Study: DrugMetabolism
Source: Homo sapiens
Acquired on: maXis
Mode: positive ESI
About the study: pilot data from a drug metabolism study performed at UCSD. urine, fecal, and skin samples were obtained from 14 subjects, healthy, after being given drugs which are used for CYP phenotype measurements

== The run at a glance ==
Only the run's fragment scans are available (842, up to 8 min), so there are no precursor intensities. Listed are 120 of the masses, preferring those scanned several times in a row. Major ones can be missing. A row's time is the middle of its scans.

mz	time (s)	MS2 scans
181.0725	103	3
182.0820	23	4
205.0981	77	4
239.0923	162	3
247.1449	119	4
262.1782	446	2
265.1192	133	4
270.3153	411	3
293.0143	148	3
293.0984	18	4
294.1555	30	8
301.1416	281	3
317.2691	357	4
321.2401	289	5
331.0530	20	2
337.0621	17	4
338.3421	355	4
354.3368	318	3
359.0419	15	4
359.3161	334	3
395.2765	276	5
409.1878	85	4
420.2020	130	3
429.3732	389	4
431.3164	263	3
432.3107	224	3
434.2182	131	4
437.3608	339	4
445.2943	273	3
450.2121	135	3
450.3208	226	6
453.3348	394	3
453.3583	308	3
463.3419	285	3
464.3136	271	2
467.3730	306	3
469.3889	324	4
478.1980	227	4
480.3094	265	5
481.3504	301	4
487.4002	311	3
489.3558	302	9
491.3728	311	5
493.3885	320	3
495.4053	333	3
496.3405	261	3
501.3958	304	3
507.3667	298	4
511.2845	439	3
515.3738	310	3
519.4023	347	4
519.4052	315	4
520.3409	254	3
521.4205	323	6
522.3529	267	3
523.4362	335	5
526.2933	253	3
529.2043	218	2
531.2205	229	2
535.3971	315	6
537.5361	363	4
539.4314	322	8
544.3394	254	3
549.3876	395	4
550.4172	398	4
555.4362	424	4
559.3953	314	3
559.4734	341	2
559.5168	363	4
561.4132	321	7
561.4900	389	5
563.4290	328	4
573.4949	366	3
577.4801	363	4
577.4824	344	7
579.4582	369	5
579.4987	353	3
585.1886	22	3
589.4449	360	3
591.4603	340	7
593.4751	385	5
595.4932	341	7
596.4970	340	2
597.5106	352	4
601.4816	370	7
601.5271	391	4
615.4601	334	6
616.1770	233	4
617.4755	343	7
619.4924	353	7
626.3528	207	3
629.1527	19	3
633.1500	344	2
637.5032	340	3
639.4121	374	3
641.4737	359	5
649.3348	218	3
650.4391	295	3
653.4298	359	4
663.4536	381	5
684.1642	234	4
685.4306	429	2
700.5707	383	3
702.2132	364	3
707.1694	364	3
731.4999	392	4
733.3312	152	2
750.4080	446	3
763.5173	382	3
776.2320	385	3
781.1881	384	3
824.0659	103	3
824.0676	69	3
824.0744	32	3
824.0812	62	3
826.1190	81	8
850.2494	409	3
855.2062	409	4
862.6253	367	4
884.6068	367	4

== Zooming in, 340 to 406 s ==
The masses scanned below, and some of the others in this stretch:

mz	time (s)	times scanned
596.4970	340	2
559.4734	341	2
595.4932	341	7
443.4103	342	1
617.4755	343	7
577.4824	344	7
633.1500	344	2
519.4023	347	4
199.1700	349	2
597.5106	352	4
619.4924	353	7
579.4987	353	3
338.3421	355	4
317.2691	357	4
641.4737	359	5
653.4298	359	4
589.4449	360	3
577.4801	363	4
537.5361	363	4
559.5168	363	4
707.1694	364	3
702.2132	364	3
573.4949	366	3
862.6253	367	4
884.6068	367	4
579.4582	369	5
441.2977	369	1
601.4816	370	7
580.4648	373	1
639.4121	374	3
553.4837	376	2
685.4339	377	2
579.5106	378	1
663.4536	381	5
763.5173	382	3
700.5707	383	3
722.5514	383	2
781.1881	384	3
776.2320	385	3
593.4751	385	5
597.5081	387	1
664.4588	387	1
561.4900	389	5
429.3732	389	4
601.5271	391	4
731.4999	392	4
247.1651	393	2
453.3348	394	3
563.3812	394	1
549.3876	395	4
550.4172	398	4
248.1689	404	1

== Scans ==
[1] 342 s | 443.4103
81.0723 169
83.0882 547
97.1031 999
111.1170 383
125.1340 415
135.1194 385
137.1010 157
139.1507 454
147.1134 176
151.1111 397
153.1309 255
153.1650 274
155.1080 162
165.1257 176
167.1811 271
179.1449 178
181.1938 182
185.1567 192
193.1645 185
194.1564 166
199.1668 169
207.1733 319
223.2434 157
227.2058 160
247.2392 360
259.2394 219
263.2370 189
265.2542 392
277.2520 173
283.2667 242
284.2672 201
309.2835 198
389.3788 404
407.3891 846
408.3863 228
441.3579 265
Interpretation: Ion formula probably C27H55O4+. Some main peaks are unassigned, so the spectrum may be mixed.

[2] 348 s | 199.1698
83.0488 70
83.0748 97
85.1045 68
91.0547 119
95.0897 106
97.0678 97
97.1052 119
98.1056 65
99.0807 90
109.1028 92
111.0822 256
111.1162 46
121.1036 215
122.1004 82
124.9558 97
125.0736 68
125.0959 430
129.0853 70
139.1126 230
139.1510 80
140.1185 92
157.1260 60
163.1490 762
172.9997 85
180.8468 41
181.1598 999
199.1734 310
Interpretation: Likely formula C12H22O2 ([M+H]+, ion C12H23O2+). Class: Lactones.
Fragment ions: 181.1598: C12H21O+; 163.1490: C12H19+; 139.1126: C9H15O+; 125.0959: C8H13O+; 109.1028: C8H13+; 99.0807: C6H11O+; 91.0547: C7H7+; 83.0488: C5H7O+
Possible structures for C12H22O2 [M+H]+ (probability): 19% 7-Hexyloxepan-2-one, CCCCCCC1CCCCC(=O)O1; 12% 5-Dodecanolide, CCCCCCCC1CCCC(=O)O1; 5% 9-butyloxonan-2-one, CCCCC1CCCCCCC(=O)O1; 3% gamma-Dodecalactone, CCCCCCCCC1CCC(=O)O1; 61% not listed

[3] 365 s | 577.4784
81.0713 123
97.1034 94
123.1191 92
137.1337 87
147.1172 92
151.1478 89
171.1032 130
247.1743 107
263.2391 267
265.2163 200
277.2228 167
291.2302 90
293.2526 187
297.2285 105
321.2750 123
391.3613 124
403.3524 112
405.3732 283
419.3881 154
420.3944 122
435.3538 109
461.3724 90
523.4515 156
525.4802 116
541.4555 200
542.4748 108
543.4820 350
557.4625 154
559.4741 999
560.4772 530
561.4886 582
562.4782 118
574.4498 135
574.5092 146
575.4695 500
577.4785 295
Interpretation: Mass differences fit 3 H2O to 523.4515. Small ions: 171.1032 C9H15O3+, 147.1172 C11H15+, 137.1337 C10H17+, 81.0713 C6H9+. Formula candidates: C31H65N2O7+ 0.18.

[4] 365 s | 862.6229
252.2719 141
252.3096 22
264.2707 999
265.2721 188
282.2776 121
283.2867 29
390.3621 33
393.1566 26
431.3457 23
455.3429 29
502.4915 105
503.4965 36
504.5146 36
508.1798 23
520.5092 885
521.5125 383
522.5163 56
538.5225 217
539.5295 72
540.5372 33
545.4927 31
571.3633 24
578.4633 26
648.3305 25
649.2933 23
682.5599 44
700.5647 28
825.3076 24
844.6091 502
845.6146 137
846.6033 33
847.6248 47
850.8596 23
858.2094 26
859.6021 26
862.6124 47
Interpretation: A weak lead: Hex2Cer 34:1;O2, C46H87NO13, [M+H]+.
Fragment ions: 538.5225: C34H68NO3+; 520.5092: C34H66NO2+; 264.2707: C18H34N+

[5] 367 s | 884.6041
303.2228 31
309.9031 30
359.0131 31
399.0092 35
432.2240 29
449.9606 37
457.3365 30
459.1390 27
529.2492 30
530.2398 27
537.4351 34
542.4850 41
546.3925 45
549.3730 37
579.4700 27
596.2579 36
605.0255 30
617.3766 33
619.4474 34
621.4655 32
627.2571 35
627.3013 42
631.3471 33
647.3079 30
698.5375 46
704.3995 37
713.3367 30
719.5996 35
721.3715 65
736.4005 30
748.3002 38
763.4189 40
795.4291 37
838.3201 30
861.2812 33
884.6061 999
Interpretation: Appears at about the same time as scan 4, and the two masses fit one molecule, C46H87NO13, as [M+H]+ there and [M+Na]+ here. That would make the ion C46H87NNaO13+.

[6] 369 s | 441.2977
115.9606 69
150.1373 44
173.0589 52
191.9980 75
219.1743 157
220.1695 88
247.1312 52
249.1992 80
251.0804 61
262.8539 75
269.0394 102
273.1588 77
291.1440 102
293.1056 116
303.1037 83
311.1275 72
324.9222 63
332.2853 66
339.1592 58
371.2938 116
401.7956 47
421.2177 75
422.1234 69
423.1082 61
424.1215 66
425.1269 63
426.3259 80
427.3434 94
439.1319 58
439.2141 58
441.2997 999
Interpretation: Ion formula probably C26H42NaO4+. Another ion of the same compound would help confirm this.

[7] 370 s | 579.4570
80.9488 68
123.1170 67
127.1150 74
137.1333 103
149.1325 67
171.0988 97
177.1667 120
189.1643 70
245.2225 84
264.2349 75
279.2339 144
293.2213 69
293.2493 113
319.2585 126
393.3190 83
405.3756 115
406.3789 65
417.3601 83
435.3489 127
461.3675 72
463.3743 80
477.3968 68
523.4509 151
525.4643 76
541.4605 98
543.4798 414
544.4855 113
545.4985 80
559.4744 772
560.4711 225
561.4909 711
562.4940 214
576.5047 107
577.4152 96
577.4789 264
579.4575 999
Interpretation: Small ions: 137.1333 C10H17+, 123.1170 C9H15+.

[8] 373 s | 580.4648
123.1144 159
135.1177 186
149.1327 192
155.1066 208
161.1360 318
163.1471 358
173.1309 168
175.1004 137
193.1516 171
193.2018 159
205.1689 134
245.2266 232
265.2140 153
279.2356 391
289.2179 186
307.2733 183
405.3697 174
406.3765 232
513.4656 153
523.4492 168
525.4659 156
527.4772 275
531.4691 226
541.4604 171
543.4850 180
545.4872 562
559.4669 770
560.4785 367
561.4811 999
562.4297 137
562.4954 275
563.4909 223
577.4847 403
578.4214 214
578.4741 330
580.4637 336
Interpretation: Small ions: 149.1327 C11H17+, 135.1177 C10H15+.

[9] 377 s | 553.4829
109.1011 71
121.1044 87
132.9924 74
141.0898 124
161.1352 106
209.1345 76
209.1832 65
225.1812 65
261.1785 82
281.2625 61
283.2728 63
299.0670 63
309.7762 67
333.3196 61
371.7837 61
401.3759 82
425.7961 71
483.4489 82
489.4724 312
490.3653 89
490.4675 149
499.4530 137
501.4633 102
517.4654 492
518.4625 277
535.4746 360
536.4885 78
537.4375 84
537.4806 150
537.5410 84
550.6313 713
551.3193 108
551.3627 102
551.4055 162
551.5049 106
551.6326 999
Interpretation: Ion formula probably C34H65O5+. Some main peaks are unassigned, so the spectrum may be mixed.

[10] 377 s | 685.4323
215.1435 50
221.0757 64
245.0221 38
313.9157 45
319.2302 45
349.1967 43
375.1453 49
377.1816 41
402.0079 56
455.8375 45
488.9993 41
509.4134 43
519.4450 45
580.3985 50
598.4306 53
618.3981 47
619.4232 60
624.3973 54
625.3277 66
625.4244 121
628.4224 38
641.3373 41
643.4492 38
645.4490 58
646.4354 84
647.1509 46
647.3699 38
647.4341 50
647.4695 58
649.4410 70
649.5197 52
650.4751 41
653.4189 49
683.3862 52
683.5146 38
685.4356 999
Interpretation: Ion formula probably C42H63NaO4P+. Another ion of the same compound would help confirm this.

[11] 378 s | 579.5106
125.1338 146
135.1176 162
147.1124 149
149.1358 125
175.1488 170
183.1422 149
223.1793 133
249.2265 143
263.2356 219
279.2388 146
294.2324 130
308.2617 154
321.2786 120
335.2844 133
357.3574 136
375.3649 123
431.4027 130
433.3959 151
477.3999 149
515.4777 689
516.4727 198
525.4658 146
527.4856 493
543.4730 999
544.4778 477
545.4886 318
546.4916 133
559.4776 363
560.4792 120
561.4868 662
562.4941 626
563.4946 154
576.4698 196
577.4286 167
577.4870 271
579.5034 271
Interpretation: Small ions: 135.1176 C10H15+, 125.1338 C9H17+.

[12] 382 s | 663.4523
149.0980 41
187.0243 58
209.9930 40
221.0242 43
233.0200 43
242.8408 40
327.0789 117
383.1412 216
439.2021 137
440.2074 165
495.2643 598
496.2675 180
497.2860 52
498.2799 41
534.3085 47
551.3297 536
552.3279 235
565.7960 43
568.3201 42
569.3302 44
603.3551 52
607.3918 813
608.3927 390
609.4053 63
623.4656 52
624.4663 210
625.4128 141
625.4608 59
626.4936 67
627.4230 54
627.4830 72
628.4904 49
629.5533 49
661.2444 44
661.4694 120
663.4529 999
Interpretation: Composition C42H64O4P+; not identified further. A better scan would help confirm this.

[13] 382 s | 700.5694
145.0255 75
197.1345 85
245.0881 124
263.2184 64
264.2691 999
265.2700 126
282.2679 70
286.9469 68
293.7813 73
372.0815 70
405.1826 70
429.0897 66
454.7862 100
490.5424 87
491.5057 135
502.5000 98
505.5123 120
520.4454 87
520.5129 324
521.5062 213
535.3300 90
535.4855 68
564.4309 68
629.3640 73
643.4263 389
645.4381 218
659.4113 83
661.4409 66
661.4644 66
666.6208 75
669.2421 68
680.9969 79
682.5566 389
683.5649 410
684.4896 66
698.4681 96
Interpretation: [M+H]+ of HexCer 18:1;O2/16:0, C40H77NO8 (rule-based lipid annotation).
Fragment ions: 520.5129: C34H66NO2+; 502.5000: C34H64NO+; 264.2691: C18H34N+; 197.1345: C15H17+

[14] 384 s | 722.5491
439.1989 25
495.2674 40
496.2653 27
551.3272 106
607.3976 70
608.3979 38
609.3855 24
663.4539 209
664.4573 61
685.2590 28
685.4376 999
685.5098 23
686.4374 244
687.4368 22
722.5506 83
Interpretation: Appears at about the same time as scan 13, and the two masses fit one molecule, C40H77NO8, as [M+H]+ there and [M+Na]+ here. So this ion is probably C40H77NNaO8+.

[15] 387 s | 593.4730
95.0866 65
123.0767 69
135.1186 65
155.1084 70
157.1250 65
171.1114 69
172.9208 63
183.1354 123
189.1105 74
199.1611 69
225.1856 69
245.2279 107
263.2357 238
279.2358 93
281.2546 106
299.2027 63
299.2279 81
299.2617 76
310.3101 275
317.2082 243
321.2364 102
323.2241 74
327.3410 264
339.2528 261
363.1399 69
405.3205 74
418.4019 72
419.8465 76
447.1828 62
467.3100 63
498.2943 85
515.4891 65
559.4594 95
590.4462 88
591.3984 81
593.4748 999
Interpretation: Small ions: 155.1084 C9H15O2+, 135.1186 C10H15+, 95.0866 C7H11+.

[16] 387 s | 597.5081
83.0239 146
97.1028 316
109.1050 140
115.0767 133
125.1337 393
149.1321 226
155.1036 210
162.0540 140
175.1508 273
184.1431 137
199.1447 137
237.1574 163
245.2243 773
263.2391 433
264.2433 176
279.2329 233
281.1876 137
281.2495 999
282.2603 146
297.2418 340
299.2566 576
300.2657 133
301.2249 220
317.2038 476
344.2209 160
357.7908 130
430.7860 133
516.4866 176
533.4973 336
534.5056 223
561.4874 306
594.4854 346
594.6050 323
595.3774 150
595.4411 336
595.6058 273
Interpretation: Ion formula probably C36H69O6+.

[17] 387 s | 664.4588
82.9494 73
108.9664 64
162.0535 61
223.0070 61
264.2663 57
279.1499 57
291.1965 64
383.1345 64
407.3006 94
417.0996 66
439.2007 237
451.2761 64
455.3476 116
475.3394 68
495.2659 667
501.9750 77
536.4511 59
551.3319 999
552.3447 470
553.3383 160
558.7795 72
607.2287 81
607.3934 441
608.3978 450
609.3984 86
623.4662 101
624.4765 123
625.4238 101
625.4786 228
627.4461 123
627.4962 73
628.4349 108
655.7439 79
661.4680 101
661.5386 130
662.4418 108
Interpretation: [M+H]+ of C42H63O4P; a weak lead is Tris(2,4-di-tert-butylphenyl)phosphate, CC(C)(C)c1ccc(OP(=O)(Oc2ccc(C(C)(C)C)cc2C(C)(C)C)Oc2ccc(C(C)(C)C)cc2C(C)(C)C)c(C(C)(C)C)c1 or something close to it. What was isolated is the M+1 isotope of that ion.

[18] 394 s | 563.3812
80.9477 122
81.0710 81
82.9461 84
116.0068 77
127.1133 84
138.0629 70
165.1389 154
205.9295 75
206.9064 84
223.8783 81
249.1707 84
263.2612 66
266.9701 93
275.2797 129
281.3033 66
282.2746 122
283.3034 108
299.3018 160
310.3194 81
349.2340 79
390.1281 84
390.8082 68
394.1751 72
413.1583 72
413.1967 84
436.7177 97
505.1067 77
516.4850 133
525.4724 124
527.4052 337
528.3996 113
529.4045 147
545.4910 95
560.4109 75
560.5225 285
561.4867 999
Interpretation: Mass differences fit HCl to 527.4052. Small ions: 165.1389 C10H17N2+, 127.1133 C8H15O+, 81.0710 C6H9+.

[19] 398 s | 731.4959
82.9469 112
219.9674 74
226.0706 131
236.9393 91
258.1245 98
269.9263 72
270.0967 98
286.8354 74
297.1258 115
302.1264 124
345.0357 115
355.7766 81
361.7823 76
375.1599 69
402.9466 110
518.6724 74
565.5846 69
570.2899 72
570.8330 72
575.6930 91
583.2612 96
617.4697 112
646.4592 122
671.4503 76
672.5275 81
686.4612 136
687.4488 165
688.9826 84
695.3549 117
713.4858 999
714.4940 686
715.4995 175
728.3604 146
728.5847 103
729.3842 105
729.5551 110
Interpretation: Mass differences fit H2O to 713.4858. Formula candidates: C40H67N4O8+ 0.19.

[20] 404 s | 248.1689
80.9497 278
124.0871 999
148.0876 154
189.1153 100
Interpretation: Ion formula probably C12H19N6+. What was isolated is the M+1 isotope of that ion.

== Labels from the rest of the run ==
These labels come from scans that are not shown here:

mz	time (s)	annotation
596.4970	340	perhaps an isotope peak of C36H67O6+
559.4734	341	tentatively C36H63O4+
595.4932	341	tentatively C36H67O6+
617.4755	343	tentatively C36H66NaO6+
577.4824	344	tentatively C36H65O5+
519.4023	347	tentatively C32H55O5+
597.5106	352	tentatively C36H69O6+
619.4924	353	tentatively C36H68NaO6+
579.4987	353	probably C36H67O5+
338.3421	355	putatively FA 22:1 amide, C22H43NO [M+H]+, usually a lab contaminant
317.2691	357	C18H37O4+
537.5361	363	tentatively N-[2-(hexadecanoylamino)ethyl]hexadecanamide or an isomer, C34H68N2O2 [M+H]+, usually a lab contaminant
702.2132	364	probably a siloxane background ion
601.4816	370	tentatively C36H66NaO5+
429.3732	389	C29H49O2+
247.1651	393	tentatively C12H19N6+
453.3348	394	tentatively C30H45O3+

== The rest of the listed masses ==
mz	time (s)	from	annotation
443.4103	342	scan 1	tentatively C27H55O4+ (the spectrum may be mixed)
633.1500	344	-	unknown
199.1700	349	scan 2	probably C12H22O2 [M+H]+
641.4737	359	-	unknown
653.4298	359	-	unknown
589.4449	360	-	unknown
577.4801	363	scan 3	unknown
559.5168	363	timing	probably [M+Na]+ of the molecule that gives 537.5361 (tentatively N-[2-(hexadecanoylamino)ethyl]hexadecanamide or an isomer), usually a lab contaminant
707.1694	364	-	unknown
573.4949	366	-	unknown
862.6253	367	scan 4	tentatively Hex2Cer 34:1;O2, C46H87NO13 [M+H]+
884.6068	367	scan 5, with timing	probably [M+Na]+ of the molecule that gives 862.6253 (tentatively Hex2Cer 34:1;O2)
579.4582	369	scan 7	unknown
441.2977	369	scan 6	tentatively C26H42NaO4+
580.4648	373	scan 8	unknown
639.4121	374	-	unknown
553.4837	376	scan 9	tentatively C34H65O5+ (the spectrum may be mixed)
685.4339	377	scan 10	tentatively C42H63NaO4P+
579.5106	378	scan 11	unknown
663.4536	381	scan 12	probably C42H64O4P+
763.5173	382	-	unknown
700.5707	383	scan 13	HexCer 18:1;O2/16:0, C40H77NO8 [M+H]+
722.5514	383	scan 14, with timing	probably [M+Na]+ of the molecule that gives 700.5707 (HexCer 18:1;O2/16:0)
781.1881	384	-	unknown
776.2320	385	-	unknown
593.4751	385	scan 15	unknown
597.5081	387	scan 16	tentatively C36H69O6+
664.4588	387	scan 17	perhaps an isotope peak of C42H64O4P+
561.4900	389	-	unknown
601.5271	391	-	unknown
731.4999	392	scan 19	unknown
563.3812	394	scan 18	unknown
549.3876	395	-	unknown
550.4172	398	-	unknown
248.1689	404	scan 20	perhaps an isotope peak of C12H19N6+

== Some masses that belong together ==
- At 363 s, 2 masses probably come from one molecule, tentatively N-[2-(hexadecanoylamino)ethyl]hexadecanamide or an isomer (C34H68N2O2), usually a lab contaminant: 537.5361 [M+H]+ and 559.5168 [M+Na]+.
- At 367 s, 2 masses probably come from one molecule, tentatively Hex2Cer 34:1;O2 (C46H87NO13): 862.6253 [M+H]+ and 884.6068 [M+Na]+.
- At 383 s, 2 masses probably come from one molecule, HexCer 18:1;O2/16:0 (C40H77NO8): 700.5707 [M+H]+ and 722.5514 [M+Na]+.